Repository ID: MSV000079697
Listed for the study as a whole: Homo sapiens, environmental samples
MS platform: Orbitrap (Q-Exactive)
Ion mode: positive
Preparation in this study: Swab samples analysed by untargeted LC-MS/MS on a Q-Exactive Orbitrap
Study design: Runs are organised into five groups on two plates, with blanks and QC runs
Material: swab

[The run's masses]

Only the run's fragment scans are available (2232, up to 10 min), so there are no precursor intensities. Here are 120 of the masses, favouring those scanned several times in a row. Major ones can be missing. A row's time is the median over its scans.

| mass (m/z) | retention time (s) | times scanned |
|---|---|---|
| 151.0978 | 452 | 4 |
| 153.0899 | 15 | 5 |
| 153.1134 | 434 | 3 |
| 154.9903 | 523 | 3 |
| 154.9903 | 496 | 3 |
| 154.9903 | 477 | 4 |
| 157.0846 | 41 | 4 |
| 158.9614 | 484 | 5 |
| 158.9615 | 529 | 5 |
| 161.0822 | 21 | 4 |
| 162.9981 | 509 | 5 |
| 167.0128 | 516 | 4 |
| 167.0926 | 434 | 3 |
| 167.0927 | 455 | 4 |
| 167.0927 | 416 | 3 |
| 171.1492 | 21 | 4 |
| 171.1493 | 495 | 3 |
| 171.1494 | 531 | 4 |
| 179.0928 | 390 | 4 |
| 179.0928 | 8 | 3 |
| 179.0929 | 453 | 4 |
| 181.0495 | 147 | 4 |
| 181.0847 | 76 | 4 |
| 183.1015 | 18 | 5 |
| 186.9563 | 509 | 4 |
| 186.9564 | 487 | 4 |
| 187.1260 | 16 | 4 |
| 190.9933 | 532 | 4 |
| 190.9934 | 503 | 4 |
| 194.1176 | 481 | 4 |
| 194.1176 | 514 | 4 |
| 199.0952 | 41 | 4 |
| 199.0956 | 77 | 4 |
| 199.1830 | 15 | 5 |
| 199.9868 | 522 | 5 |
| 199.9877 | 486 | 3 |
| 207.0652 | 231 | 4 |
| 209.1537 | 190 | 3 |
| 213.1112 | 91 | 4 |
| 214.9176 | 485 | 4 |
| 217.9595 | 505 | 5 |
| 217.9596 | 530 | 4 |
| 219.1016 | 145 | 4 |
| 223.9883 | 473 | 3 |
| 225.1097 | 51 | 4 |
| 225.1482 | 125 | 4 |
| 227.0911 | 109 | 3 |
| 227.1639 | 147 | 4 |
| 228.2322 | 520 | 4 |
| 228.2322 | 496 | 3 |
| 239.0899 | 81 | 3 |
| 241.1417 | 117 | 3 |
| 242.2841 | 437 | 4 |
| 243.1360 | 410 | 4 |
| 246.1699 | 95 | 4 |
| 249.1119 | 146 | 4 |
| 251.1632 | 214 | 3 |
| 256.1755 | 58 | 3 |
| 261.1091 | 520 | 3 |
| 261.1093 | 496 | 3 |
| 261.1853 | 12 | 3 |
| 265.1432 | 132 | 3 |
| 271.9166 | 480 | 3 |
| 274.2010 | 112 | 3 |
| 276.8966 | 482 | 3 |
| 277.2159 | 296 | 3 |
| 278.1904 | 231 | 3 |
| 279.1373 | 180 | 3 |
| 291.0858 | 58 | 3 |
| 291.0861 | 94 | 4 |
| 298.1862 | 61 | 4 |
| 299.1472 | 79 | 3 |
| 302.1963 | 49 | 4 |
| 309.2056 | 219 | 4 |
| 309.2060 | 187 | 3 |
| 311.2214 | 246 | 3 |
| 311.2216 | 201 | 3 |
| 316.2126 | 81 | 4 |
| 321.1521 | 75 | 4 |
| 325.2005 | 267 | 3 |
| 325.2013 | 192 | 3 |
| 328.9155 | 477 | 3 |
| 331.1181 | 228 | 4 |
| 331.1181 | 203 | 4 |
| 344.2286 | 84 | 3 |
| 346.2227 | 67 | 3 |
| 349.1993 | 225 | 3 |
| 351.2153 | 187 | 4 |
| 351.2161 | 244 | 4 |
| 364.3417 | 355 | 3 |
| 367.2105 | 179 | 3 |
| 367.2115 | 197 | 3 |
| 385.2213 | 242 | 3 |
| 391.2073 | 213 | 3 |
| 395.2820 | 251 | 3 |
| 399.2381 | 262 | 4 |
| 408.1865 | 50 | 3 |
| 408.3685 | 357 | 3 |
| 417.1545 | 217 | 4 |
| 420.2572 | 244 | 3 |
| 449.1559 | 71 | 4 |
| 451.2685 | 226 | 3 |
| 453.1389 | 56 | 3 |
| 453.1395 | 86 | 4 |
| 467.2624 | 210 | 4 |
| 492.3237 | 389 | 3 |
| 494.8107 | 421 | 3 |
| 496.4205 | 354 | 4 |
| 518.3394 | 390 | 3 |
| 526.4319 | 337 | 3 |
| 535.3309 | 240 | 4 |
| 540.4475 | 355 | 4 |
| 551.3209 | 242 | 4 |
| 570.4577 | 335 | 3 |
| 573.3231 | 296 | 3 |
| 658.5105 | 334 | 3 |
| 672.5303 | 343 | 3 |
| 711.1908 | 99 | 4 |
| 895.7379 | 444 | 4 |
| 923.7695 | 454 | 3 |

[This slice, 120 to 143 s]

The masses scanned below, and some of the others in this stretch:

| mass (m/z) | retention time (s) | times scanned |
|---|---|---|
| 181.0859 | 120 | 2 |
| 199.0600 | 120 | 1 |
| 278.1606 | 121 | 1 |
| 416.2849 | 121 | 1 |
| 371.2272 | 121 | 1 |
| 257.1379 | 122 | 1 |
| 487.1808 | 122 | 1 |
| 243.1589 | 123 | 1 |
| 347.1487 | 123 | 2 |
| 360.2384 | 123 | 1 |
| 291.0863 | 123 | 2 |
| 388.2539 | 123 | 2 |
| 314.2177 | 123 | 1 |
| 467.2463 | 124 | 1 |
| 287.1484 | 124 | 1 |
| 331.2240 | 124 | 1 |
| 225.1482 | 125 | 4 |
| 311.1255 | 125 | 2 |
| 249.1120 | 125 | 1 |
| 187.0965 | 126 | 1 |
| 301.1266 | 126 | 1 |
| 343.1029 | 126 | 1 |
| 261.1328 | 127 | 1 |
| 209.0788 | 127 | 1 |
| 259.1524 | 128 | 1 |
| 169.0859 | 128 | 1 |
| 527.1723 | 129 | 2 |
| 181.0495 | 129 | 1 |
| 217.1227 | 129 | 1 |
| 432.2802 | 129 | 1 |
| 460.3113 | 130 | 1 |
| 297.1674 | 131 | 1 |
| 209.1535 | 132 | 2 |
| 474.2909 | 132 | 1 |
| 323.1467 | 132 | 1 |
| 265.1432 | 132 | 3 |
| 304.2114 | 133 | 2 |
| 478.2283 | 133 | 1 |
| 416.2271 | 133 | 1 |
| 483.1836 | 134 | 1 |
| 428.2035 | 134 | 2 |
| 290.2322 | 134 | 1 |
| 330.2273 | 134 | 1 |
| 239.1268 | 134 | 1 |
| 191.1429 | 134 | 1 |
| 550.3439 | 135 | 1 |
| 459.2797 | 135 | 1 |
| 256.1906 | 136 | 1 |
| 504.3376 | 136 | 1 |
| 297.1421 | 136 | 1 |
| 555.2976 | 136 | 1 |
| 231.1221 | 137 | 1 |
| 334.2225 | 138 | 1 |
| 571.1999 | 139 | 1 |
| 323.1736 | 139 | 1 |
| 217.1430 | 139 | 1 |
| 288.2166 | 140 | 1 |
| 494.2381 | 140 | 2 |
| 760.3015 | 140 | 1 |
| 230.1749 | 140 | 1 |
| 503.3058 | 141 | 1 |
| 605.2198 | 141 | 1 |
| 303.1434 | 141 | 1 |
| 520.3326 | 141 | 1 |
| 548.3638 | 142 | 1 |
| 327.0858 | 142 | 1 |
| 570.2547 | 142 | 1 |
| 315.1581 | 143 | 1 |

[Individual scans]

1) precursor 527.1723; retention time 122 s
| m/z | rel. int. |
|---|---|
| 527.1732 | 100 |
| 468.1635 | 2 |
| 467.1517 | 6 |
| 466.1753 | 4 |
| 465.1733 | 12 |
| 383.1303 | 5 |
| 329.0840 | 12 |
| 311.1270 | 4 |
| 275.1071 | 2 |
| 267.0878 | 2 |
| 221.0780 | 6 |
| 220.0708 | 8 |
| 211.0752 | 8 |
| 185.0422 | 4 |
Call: C22H32NaO13+; most likely C22H32O13 as [M+Na]+. No structure assigned. Confidence 0.89. Class: Saccharolipids. This scan alone may not settle the call.
Ranked candidates for C22H32O13 [M+Na]+: COc1cc(CCO)cc(OC)c1OC1OC(COC(=O)CC(C)(O)CC(=O)O)C(O)C(O)C1O (in silico), p=8% | COc1cc(CC(O)CO)ccc1OC1OC(COC(=O)CC(C)(O)CC(=O)O)C(O)C(O)C1O (in silico), p=3% | not listed, p=89%
Peaks: m/z 527.1732 C22H32NaO13+ precursor | m/z 468.1635 C22H28O11+• | m/z 467.1517 C20H28NaO11+ | m/z 465.1733 C21H30NaO10+ | m/z 383.1303 C16H24NaO9+ | m/z 329.0840 C12H18NaO9+ | m/z 275.1071 C19H15O2+ | m/z 267.0878 C13H15O6+ | m/z 221.0780 C10H14NaO4+ | m/z 220.0708 C10H13NaO4+• | m/z 211.0752 C14H11O2+ | m/z 185.0422 C6H10NaO5+

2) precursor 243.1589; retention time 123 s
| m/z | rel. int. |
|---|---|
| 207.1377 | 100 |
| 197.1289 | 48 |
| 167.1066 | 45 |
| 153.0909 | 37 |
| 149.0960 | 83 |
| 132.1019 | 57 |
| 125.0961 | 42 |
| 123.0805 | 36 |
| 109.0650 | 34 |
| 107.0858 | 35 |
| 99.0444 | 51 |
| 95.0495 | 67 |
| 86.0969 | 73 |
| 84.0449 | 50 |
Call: Losses from the precursor: 2 H2O to 207.1377. Fragments with one fitting formula: 109.0650 C7H9O+, 107.0858 C8H11+, 99.0444 C5H7O2+, 95.0495 C6H7O+, 86.0969 C5H12N+. No confident formula. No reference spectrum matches.

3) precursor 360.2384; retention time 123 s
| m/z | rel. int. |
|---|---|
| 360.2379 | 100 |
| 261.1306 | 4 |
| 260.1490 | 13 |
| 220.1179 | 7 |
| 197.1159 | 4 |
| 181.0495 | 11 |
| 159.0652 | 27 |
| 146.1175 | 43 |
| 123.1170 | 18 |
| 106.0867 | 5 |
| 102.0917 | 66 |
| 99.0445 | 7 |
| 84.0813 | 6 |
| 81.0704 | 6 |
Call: C18H34NO6+; most likely C18H33NO6 as [M+H]+. No structure assigned. This scan alone may not settle the call. Confidence 0.90.
Peaks: m/z 360.2379 C18H34NO6+ precursor | m/z 260.1490 C12H22NO5+ | m/z 220.1179 C9H18NO5+ | m/z 181.0495 C9H9O4+ | m/z 159.0652 C7H11O4+ | m/z 146.1175 C7H16NO2+ | m/z 123.1170 C9H15+ | m/z 106.0867 C4H12NO2+ | m/z 102.0917 C5H12NO+ | m/z 99.0445 C5H7O2+ | m/z 84.0813 C5H10N+ | m/z 81.0704 C6H9+

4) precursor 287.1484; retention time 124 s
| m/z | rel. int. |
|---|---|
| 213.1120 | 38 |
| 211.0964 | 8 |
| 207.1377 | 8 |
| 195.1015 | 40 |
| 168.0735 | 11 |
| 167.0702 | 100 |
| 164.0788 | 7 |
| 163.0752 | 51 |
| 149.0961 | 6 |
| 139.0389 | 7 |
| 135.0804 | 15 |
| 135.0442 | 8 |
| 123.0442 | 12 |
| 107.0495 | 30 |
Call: C14H23O6+; most likely C14H22O6 as [M+H]+. No structure assigned. Confidence 0.88.
Ranked candidates for C14H22O6 [M+H]+: COc1cc(CCCO)cc(OC)c1OC(CO)CO, p=14% | not listed, p=86%
Peaks: m/z 213.1120 C11H17O4+ | m/z 211.0964 C11H15O4+ | m/z 207.1377 C13H19O2+ | m/z 195.1015 C11H15O3+ | m/z 167.0702 C9H11O3+ | m/z 149.0961 C10H13O+ | m/z 139.0389 C7H7O3+ | m/z 135.0442 C8H7O2+ | m/z 123.0442 C7H7O2+ | m/z 107.0495 C7H7O+

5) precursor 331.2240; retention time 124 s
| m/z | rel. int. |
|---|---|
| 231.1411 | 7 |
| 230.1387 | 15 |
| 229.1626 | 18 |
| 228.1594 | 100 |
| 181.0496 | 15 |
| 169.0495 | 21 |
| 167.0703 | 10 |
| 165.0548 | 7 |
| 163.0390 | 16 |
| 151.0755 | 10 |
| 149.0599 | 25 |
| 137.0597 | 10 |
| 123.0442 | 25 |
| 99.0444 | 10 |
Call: Fragments with one fitting formula: 123.0442 C7H7O2+, 99.0444 C5H7O2+. No confident formula. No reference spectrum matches.

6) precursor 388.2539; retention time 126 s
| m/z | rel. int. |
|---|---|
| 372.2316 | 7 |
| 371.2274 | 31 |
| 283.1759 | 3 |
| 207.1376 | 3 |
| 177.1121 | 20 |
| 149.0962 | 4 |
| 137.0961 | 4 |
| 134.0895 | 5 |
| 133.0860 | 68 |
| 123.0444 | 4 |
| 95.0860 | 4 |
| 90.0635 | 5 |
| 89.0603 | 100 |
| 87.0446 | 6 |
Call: [M+NH4]+ of C16H34O9, probably Octaethylene glycol, OCCOCCOCCOCCOCCOCCOCCOCCO. Confidence 0.88.
Ranked candidates for C16H34O9 [M+NH4]+: Octaethylene glycol, OCCOCCOCCOCCOCCOCCOCCOCCO, p=88% | not listed, p=12%
Peaks: m/z 371.2274 C16H35O9+ | m/z 177.1121 C8H17O4+ (*CCOCCOCCOCCO) | m/z 149.0962 C10H13O+ | m/z 133.0860 C6H13O3+ (*CCOCCOCCO) | m/z 95.0860 C7H11+ | m/z 89.0603 C4H9O2+ (*CCOCCO) | m/z 87.0446 C4H7O2+

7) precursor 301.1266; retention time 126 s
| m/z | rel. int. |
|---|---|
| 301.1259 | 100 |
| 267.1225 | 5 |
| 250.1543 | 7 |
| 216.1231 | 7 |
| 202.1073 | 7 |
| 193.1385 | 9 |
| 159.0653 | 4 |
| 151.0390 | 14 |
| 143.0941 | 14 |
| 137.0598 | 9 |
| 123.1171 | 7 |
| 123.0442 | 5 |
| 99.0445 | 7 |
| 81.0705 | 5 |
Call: Fragments with one fitting formula: 123.1171 C9H15+, 123.0442 C7H7O2+, 99.0445 C5H7O2+, 81.0705 C6H9+. No confident formula. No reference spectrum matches.

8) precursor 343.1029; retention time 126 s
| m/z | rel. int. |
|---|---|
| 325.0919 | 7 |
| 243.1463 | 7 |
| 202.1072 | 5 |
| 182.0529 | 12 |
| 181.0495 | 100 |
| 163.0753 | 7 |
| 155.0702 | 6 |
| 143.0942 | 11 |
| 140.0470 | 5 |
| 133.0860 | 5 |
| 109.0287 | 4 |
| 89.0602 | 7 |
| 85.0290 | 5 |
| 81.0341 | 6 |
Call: Tentatively COc1cc(C(=O)OCC2OC(O)C(O)C(O)C2O)cc(OC)c1O or a related isomer (C15H20O10, [M+H-H2O]+). Confidence 0.51.
Ranked candidates: COc1cc(C(=O)OCC2OC(O)C(O)C(O)C2O)cc(OC)c1O as [M+H-H2O]+, p=41% | COc1cc2cc(OC)c1OC1OC(COC2=O)C(O)C(O)C1O as [M+H]+, p=4% | COc1cc(C(=O)OC2C(O)OC(CO)C(O)C2O)cc(OC)c1O as [M+H-H2O]+, p=4% | COc1cc(C(=O)OCC(O)C(O)C(O)C(O)C=O)cc(OC)c1O as [M+H-H2O]+ (in silico), p=3% | not listed, p=48%
Peaks: m/z 325.0919 C15H17O8+ | m/z 181.0495 C9H9O4+ | m/z 163.0753 C10H11O2+ | m/z 155.0702 C8H11O3+ | m/z 133.0860 C6H13O3+ | m/z 109.0287 C6H5O2+ | m/z 89.0602 C4H9O2+ | m/z 85.0290 C4H5O2+ | m/z 81.0341 C5H5O+

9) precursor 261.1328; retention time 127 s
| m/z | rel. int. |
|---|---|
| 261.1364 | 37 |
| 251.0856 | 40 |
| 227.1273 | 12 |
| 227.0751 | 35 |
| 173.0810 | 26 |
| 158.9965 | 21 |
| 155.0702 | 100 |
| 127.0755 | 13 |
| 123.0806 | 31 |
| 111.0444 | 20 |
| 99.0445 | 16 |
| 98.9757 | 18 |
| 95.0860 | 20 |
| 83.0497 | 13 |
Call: Tentative composition C12H21O6+. This scan alone may not settle the call. Confidence 0.88.
Peaks: m/z 261.1364 C12H21O6+ precursor | m/z 173.0810 C8H13O4+ | m/z 155.0702 C8H11O3+ | m/z 127.0755 C7H11O2+ | m/z 111.0444 C6H7O2+ | m/z 99.0445 C5H7O2+ | m/z 95.0860 C7H11+ | m/z 83.0497 C5H7O+

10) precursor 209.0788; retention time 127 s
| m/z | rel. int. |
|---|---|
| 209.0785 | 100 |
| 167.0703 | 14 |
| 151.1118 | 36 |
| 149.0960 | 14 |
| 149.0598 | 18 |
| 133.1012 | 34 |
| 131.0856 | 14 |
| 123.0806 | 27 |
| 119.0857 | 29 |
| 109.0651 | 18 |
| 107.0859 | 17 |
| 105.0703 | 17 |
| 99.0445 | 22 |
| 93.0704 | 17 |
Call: C9H14NaO4+; most likely C9H14O4 as [M+Na]+. No structure assigned. Another ion of the same compound would help confirm this. Confidence 0.82.
Peaks: m/z 209.0785 C9H14NaO4+ precursor | m/z 167.0703 C9H11O3+ | m/z 149.0598 C9H9O2+ | m/z 109.0651 C7H9O+ | m/z 107.0859 C8H11+ | m/z 105.0703 C8H9+ | m/z 99.0445 C5H7O2+ | m/z 93.0704 C7H9+

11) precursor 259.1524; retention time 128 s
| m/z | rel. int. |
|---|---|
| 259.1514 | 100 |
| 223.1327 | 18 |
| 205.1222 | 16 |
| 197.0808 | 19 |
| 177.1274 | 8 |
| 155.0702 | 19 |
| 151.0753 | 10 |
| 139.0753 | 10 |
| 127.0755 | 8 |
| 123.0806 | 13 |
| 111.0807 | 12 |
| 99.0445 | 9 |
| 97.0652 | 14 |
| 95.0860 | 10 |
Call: Tentative composition C11H24NaO5+. Another ion of the same compound would help confirm this.

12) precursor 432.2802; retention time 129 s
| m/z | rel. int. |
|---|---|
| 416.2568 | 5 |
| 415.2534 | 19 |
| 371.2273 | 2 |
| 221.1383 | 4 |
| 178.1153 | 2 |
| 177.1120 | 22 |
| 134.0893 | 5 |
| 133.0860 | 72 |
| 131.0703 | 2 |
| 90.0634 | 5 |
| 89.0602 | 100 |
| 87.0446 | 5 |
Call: [M+NH4]+ of C18H38O10, probably Nonaethylene glycol, OCCOCCOCCOCCOCCOCCOCCOCCOCCO. Confidence 0.88.
Ranked candidates for C18H38O10 [M+NH4]+: Nonaethylene glycol, OCCOCCOCCOCCOCCOCCOCCOCCOCCO, p=88% | not listed, p=12%
Peaks: m/z 415.2534 C18H39O10+ | m/z 221.1383 C10H21O5+ (*CCOCCOCCOCCOCCO) | m/z 177.1120 C8H17O4+ (*CCOCCOCCOCCO) | m/z 133.0860 C6H13O3+ (*CCOCCOCCO) | m/z 89.0602 C4H9O2+ (*CCOCCO) | m/z 87.0446 C4H7O2+

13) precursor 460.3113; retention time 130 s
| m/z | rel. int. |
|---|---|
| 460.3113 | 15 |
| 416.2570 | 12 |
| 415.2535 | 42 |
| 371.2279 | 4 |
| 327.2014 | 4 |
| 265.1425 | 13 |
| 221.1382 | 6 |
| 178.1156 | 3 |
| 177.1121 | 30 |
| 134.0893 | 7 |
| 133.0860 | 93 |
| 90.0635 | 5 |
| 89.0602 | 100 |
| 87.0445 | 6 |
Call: [M+NH4]+ of C20H42O10; best candidate, uncertain: PEG-10EO, CCOCCOCCOCCOCCOCCOCCOCCOCCOCCO. Confidence 0.55.
Ranked candidates for C20H42O10 [M+NH4]+: PEG-10EO, CCOCCOCCOCCOCCOCCOCCOCCOCCOCCO, p=55% | not listed, p=45%
Peaks: m/z 460.3113 C20H46NO10+ precursor | m/z 415.2535 C18H39O10+ | m/z 371.2279 C16H35O9+ | m/z 221.1382 C10H21O5+ | m/z 177.1121 C8H17O4+ | m/z 133.0860 C6H13O3+ | m/z 89.0602 C4H9O2+ | m/z 87.0445 C4H7O2+

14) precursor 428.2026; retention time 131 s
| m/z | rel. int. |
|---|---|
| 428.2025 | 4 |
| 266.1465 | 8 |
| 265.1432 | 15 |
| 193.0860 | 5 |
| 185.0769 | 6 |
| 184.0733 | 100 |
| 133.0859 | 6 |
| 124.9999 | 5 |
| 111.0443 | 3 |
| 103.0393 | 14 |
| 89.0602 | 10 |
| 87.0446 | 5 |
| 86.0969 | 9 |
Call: Tentatively the lipid LPC 9:1;O2 (C17H34NO9P, [M+H]+). Confidence 0.60.
Peaks: m/z 428.2025 C17H35NO9P+ precursor | m/z 265.1432 C15H21O4+ | m/z 193.0860 C11H13O3+ | m/z 184.0733 C5H15NO4P+ | m/z 133.0859 C6H13O3+ | m/z 124.9999 C2H6O4P+ | m/z 103.0393 C4H7O3+ | m/z 89.0602 C4H9O2+ | m/z 87.0446 C4H7O2+ | m/z 86.0969 C5H12N+

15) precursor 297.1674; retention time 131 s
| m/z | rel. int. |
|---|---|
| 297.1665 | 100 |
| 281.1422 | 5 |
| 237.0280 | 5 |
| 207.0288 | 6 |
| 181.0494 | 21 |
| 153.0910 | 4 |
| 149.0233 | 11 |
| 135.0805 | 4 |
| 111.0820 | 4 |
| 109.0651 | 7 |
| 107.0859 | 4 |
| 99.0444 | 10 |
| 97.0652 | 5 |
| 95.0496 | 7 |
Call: Tentative composition C14H26NaO5+.

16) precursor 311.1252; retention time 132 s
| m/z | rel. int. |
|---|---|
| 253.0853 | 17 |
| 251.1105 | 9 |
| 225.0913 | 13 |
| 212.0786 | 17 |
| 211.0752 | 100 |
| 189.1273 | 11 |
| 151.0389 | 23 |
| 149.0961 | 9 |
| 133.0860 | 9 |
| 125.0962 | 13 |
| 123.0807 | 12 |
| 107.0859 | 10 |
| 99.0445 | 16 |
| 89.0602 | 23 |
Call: Fragments with one fitting formula: 149.0961 C10H13O+, 133.0860 C6H13O3+, 107.0859 C8H11+, 99.0445 C5H7O2+, 89.0602 C4H9O2+. No confident formula. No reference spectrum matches.

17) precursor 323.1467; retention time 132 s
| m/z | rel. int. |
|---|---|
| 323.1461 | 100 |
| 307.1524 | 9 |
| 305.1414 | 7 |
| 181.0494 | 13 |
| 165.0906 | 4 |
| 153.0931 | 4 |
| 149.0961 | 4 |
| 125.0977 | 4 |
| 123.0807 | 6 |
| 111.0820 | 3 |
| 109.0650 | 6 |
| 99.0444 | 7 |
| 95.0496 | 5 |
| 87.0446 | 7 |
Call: Ion formula C15H24NaO6+; adduct and structure open. This scan alone may not settle the call. Confidence 0.91.
Peaks: m/z 323.1461 C15H24NaO6+ precursor | m/z 181.0494 C9H9O4+ | m/z 165.0906 C10H13O2+ | m/z 149.0961 C10H13O+ | m/z 109.0650 C7H9O+ | m/z 99.0444 C5H7O2+ | m/z 95.0496 C6H7O+ | m/z 87.0446 C4H7O2+

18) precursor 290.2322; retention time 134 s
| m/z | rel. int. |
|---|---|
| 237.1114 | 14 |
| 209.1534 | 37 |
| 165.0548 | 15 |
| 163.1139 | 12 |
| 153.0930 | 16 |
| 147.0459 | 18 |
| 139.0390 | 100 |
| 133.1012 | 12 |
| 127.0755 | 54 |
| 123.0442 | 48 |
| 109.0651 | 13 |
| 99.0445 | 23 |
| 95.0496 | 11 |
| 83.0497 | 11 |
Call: Tentative composition C15H32NO4+. This scan alone may not settle the call. Confidence 0.76.
Peaks: m/z 209.1534 C13H21O2+ | m/z 133.1012 C10H13+ | m/z 127.0755 C7H11O2+ | m/z 123.0442 C7H7O2+ | m/z 109.0651 C7H9O+ | m/z 99.0445 C5H7O2+ | m/z 95.0496 C6H7O+ | m/z 83.0497 C5H7O+

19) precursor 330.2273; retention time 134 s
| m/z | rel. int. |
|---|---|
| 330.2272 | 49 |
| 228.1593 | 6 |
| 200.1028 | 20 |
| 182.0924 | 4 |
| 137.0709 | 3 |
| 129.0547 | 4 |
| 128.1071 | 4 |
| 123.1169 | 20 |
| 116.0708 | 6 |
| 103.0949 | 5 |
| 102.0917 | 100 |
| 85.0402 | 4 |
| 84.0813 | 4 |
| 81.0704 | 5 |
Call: C17H32NO5+; most likely C17H31NO5 as [M+H]+. No structure assigned. Confidence 0.89. Class: Fatty Acyls.
Ranked candidates for C17H31NO5 [M+H]+: CCOC(=O)CCC(=O)OC1CC(C)(C)N(CCO)C(C)(C)C1 (in silico), p=20% | CCOC(=O)CCC(=O)OC(C)N1C(C)(C)CC(O)CC1(C)C, p=3% | not listed, p=77%
Peaks: m/z 330.2272 C17H32NO5+ precursor | m/z 228.1593 C12H22NO3+ | m/z 129.0547 C6H9O3+ | m/z 123.1169 C9H15+ | m/z 116.0708 C5H10NO2+ | m/z 102.0917 C5H12NO+ | m/z 81.0704 C6H9+

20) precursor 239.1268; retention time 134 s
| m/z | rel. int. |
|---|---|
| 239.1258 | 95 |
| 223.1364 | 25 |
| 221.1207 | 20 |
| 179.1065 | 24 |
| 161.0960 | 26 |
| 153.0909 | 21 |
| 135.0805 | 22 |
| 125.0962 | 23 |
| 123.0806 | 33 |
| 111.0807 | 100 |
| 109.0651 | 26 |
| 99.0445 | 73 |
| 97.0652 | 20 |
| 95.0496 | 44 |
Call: Losses from the precursor: C2H4O2 to 179.1065. Ranked ion formulas (unconfirmed): C13H19O4+ 0.58. Top candidate: [M+H]+ of C13H18O4. Assuming C13H19O4+: assigned product ions: 179.1065 C11H15O2+, 161.0960 C11H13O+, 153.0909 C9H13O2+, 111.0807 C7H11O+, 109.0651 C7H9O+, 99.0445 C5H7O2+, 97.0652 C6H9O+, 95.0496 C6H7O+. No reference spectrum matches.

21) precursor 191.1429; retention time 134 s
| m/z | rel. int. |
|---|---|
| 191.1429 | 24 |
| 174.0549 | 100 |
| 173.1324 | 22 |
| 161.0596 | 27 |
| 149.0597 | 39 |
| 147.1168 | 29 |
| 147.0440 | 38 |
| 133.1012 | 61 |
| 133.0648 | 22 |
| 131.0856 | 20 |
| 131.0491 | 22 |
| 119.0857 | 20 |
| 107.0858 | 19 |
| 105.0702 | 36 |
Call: Ion formula C13H19O+; adduct and structure open. Confidence 1.00.
Peaks: m/z 191.1429 C13H19O+ precursor | m/z 173.1324 C13H17+ | m/z 147.1168 C11H15+ | m/z 133.1012 C10H13+ | m/z 133.0648 C9H9O+ | m/z 131.0856 C10H11+ | m/z 119.0857 C9H11+ | m/z 107.0858 C8H11+ | m/z 105.0702 C8H9+

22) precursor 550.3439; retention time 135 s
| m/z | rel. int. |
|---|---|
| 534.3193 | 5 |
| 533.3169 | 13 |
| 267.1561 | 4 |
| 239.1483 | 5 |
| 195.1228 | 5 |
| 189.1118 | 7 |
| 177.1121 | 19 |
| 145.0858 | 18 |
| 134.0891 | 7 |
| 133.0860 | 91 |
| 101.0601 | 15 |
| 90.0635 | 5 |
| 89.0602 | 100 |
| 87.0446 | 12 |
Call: Tentatively OCCOCCOCCOCC(COCCOCCO)(COCCOCCO)COCCOCCO or a related isomer (C23H48O13, [M+NH4]+). Confidence 0.51.
Peaks: m/z 533.3169 C23H49O13+ | m/z 239.1483 C10H23O6+ | m/z 195.1228 C8H19O5+ | m/z 189.1118 C9H17O4+ | m/z 177.1121 C8H17O4+ | m/z 145.0858 C7H13O3+ | m/z 133.0860 C6H13O3+ | m/z 101.0601 C5H9O2+ | m/z 89.0602 C4H9O2+ | m/z 87.0446 C4H7O2+

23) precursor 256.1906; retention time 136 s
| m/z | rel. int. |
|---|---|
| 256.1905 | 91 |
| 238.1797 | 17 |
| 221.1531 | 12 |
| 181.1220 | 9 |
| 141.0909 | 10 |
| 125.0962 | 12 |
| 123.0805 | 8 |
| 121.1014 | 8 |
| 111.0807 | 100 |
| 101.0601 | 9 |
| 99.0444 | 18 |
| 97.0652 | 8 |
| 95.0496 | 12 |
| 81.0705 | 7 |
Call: Ion formula C14H26NO3+; adduct and structure open. Confidence 0.99.
Peaks: m/z 256.1905 C14H26NO3+ precursor | m/z 238.1797 C14H24NO2+ | m/z 221.1531 C14H21O2+ | m/z 181.1220 C11H17O2+ | m/z 141.0909 C8H13O2+ | m/z 121.1014 C9H13+ | m/z 111.0807 C7H11O+ | m/z 101.0601 C5H9O2+ | m/z 99.0444 C5H7O2+ | m/z 97.0652 C6H9O+ | m/z 95.0496 C6H7O+ | m/z 81.0705 C6H9+

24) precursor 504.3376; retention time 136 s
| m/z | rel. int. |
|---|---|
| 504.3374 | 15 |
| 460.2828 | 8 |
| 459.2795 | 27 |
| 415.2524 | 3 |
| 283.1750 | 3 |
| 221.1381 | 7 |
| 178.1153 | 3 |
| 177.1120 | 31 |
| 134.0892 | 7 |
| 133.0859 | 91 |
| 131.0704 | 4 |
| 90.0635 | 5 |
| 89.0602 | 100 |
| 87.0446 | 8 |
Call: [M+NH4]+ of C22H46O11; best candidate, uncertain: CCOCCOCCOCCOCCOCCOCCOCCOCCOCCOCCO. Confidence 0.64.
Ranked candidates for C22H46O11 [M+NH4]+: CCOCCOCCOCCOCCOCCOCCOCCOCCOCCOCCO, p=64% | OCCOCCOCCOCCOCCCCOCCOCCOCCOCCOCCO, p=3% | not listed, p=33%
Peaks: m/z 504.3374 C22H50NO11+ precursor | m/z 459.2795 C20H43O11+ | m/z 221.1381 C10H21O5+ | m/z 177.1120 C8H17O4+ | m/z 133.0859 C6H13O3+ | m/z 89.0602 C4H9O2+ | m/z 87.0446 C4H7O2+

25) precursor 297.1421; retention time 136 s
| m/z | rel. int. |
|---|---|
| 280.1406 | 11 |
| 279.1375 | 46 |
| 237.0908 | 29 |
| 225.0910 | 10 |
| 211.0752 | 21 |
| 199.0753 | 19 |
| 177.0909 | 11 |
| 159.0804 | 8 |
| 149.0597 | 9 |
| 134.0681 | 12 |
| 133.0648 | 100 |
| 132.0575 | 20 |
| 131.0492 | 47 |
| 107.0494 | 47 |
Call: No confident formula. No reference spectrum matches.

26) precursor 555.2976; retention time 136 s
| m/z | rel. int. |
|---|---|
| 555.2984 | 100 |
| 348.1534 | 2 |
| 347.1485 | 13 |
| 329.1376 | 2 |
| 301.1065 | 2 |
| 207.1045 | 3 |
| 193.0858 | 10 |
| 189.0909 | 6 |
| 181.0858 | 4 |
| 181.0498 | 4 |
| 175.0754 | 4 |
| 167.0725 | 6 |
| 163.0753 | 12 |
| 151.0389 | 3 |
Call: Comes out with scan 22, and together they fit one molecule, C23H48O13, as [M+NH4]+ there and [M+Na]+ here. So this ion is probably C23H48NaO13+.
Peaks: m/z 555.2984 C23H48NaO13+ precursor | m/z 193.0858 C11H13O3+ | m/z 189.0909 C12H13O2+ | m/z 181.0858 C10H13O3+ | m/z 181.0498 C9H9O4+ | m/z 175.0754 C11H11O2+ | m/z 163.0753 C10H11O2+ | m/z 151.0389 C8H7O3+

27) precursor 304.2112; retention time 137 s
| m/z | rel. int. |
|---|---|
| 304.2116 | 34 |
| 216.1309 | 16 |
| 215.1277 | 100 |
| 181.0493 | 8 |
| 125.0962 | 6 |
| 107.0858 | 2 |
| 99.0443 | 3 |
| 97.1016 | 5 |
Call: C15H30NO5+; most likely C15H30NO5 as [M]+. No structure assigned. Confidence 0.78.
Ranked candidates for C15H30NO5 [M]+: C[N+](C)(CCO)CCOC(=O)CCCCCCCC(=O)O (in silico), p=18% | not listed, p=82%
Peaks: m/z 304.2116 C15H30NO5+ precursor | m/z 215.1277 C11H19O4+ | m/z 97.1016 C7H13+

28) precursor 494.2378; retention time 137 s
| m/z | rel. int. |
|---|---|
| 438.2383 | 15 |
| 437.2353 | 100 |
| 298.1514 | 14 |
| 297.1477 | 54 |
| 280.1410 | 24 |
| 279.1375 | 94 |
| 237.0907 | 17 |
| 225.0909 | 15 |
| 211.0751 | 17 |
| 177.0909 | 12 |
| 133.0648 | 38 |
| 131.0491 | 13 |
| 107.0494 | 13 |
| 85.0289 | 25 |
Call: C25H36NO9+; most likely C25H32O9 as [M+NH4]+. No structure assigned.

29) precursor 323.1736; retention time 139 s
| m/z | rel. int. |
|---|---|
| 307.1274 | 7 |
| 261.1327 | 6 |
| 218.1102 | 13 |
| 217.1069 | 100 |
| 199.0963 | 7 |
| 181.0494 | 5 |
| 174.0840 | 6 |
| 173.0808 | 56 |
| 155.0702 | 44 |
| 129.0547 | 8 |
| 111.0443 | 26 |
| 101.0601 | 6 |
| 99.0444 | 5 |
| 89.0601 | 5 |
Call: Fragments with one fitting formula: 129.0547 C6H9O3+, 111.0443 C6H7O2+, 101.0601 C5H9O2+, 99.0444 C5H7O2+, 89.0601 C4H9O2+. No confident formula. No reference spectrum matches.

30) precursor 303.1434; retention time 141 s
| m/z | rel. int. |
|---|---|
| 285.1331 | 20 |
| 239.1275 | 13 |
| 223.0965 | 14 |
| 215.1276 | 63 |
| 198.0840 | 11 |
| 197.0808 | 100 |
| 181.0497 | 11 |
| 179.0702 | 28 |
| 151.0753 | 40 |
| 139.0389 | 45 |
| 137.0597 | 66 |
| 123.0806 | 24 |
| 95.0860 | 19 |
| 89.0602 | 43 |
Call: Tentative composition C14H23O7+. Confidence 0.65.
Peaks: m/z 285.1331 C14H21O6+ | m/z 239.1275 C13H19O4+ | m/z 223.0965 C12H15O4+ | m/z 215.1276 C11H19O4+ | m/z 197.0808 C10H13O4+ | m/z 151.0753 C9H11O2+ | m/z 139.0389 C7H7O3+ | m/z 137.0597 C8H9O2+ | m/z 95.0860 C7H11+ | m/z 89.0602 C4H9O2+

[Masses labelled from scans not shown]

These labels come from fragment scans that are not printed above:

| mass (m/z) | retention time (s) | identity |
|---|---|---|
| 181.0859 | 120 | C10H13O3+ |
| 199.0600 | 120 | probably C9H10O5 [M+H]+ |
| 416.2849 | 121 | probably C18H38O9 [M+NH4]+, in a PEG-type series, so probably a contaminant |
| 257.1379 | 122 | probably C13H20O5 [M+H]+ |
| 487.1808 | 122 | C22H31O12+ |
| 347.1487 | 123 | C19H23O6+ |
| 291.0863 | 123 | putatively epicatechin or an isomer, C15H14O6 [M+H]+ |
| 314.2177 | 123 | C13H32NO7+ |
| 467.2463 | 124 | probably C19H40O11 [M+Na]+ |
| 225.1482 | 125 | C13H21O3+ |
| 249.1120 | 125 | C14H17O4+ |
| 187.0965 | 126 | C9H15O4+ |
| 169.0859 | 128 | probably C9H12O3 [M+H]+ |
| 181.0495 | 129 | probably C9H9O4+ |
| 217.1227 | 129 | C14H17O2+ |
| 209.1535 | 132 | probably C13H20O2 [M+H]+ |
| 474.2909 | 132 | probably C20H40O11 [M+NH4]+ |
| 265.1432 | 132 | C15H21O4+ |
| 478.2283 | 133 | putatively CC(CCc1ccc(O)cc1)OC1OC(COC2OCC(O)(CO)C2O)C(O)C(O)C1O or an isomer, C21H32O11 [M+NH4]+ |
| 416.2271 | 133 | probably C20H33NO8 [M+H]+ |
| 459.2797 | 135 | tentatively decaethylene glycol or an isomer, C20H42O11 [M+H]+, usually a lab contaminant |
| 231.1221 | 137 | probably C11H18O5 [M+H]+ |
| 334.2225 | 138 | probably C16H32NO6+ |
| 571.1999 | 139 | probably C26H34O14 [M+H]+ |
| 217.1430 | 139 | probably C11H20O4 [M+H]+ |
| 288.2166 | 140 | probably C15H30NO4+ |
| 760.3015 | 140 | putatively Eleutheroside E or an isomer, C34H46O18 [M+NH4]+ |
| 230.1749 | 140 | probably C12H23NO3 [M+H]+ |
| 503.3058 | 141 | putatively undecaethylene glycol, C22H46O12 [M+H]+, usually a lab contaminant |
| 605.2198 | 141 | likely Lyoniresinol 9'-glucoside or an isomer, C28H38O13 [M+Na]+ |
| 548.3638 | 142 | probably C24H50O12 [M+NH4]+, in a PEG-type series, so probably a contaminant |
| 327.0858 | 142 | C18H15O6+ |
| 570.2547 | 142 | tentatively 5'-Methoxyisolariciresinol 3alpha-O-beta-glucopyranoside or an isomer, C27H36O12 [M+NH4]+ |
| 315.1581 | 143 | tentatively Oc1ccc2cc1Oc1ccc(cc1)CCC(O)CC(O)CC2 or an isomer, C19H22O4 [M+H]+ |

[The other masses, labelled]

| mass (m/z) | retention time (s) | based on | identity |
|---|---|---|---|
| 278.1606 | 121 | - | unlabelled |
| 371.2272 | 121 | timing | probably [M+H]+ of the molecule that gives 388.2539 (likely Octaethylene glycol), usually a lab contaminant |
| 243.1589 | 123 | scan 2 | unlabelled |
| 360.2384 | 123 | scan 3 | probably C18H33NO6 [M+H]+ |
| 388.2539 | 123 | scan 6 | likely Octaethylene glycol, C16H34O9 [M+NH4]+, usually a lab contaminant |
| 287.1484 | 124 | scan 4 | probably C14H22O6 [M+H]+ |
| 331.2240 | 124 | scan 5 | unlabelled |
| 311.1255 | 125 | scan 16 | unlabelled |
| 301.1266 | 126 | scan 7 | unlabelled |
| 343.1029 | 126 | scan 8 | tentatively COc1cc(C(=O)OCC2OC(O)C(O)C(O)C2O)cc(OC)c1O or an isomer, C15H20O10 [M+H-H2O]+ |
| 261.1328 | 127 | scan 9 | tentatively C12H21O6+ |
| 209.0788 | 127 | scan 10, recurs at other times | probably C9H14O4 [M+Na]+ (perhaps background, or a peak's tail) |
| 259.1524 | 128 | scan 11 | tentatively C11H24NaO5+ |
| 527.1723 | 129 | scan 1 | probably C22H32O13 [M+Na]+ |
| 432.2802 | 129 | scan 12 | likely Nonaethylene glycol, C18H38O10 [M+NH4]+, usually a lab contaminant |
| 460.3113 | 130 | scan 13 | tentatively PEG-10EO, C20H42O10 [M+NH4]+, usually a lab contaminant |
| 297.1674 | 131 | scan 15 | tentatively C14H26NaO5+ |
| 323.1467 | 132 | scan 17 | probably C15H24NaO6+ |
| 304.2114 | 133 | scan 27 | probably C15H30NO5 [M]+ |
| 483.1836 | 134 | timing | probably [M+Na]+ of the molecule that gives 478.2283 (C21H32O11) |
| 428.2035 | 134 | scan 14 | tentatively LPC 9:1;O2, C17H34NO9P [M+H]+ |
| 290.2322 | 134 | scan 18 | tentatively C15H32NO4+ |
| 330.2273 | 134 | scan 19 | probably C17H31NO5 [M+H]+ |
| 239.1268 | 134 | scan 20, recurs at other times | unlabelled (perhaps background, or a peak's tail) |
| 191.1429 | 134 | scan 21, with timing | probably [M+H-H2O]+ of the molecule that gives 209.1535 (C13H20O2) |
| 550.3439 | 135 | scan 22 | tentatively OCCOCCOCCOCC(COCCOCCO)(COCCOCCO)COCCOCCO or an isomer, C23H48O13 [M+NH4]+, usually a lab contaminant |
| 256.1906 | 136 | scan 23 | C14H26NO3+ |
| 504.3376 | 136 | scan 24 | tentatively CCOCCOCCOCCOCCOCCOCCOCCOCCOCCOCCO, C22H46O11 [M+NH4]+, usually a lab contaminant |
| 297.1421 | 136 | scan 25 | unlabelled |
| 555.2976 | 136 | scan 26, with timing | probably [M+Na]+ of the molecule that gives 550.3439 (tentatively OCCOCCOCCOCC(COCCOCCO)(COCCOCCO)COCCOCCO or an isomer), usually a lab contaminant |
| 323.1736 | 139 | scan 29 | unlabelled |
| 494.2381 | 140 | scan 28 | probably C25H32O9 [M+NH4]+ |
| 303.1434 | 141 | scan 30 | tentatively C14H23O7+ |
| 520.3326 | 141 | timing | probably [M+NH4]+ of the molecule that gives 503.3058 (putatively undecaethylene glycol), usually a lab contaminant |

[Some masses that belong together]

- At 123 s, 2 masses probably come from one molecule, likely Octaethylene glycol (C16H34O9), usually a lab contaminant: 388.2539 [M+NH4]+ and 371.2272 [M+H]+.
- At 132 s, 2 masses probably come from one molecule, C13H20O2: 209.1535 [M+H]+ and 191.1429 [M+H-H2O]+.
- At 133 s, 2 masses probably come from one molecule, putatively CC(CCc1ccc(O)cc1)OC1OC(COC2OCC(O)(CO)C2O)C(O)C(O)C1O or an isomer (C21H32O11): 478.2283 [M+NH4]+ and 483.1836 [M+Na]+.
- At 135 s, 2 masses probably come from one molecule, tentatively OCCOCCOCCOCC(COCCOCCO)(COCCOCCO)COCCOCCO or an isomer (C23H48O13), usually a lab contaminant: 550.3439 [M+NH4]+ and 555.2976 [M+Na]+.
- At 141 s, 2 masses probably come from one molecule, putatively undecaethylene glycol (C22H46O12), usually a lab contaminant: 503.3058 [M+H]+ and 520.3326 [M+NH4]+.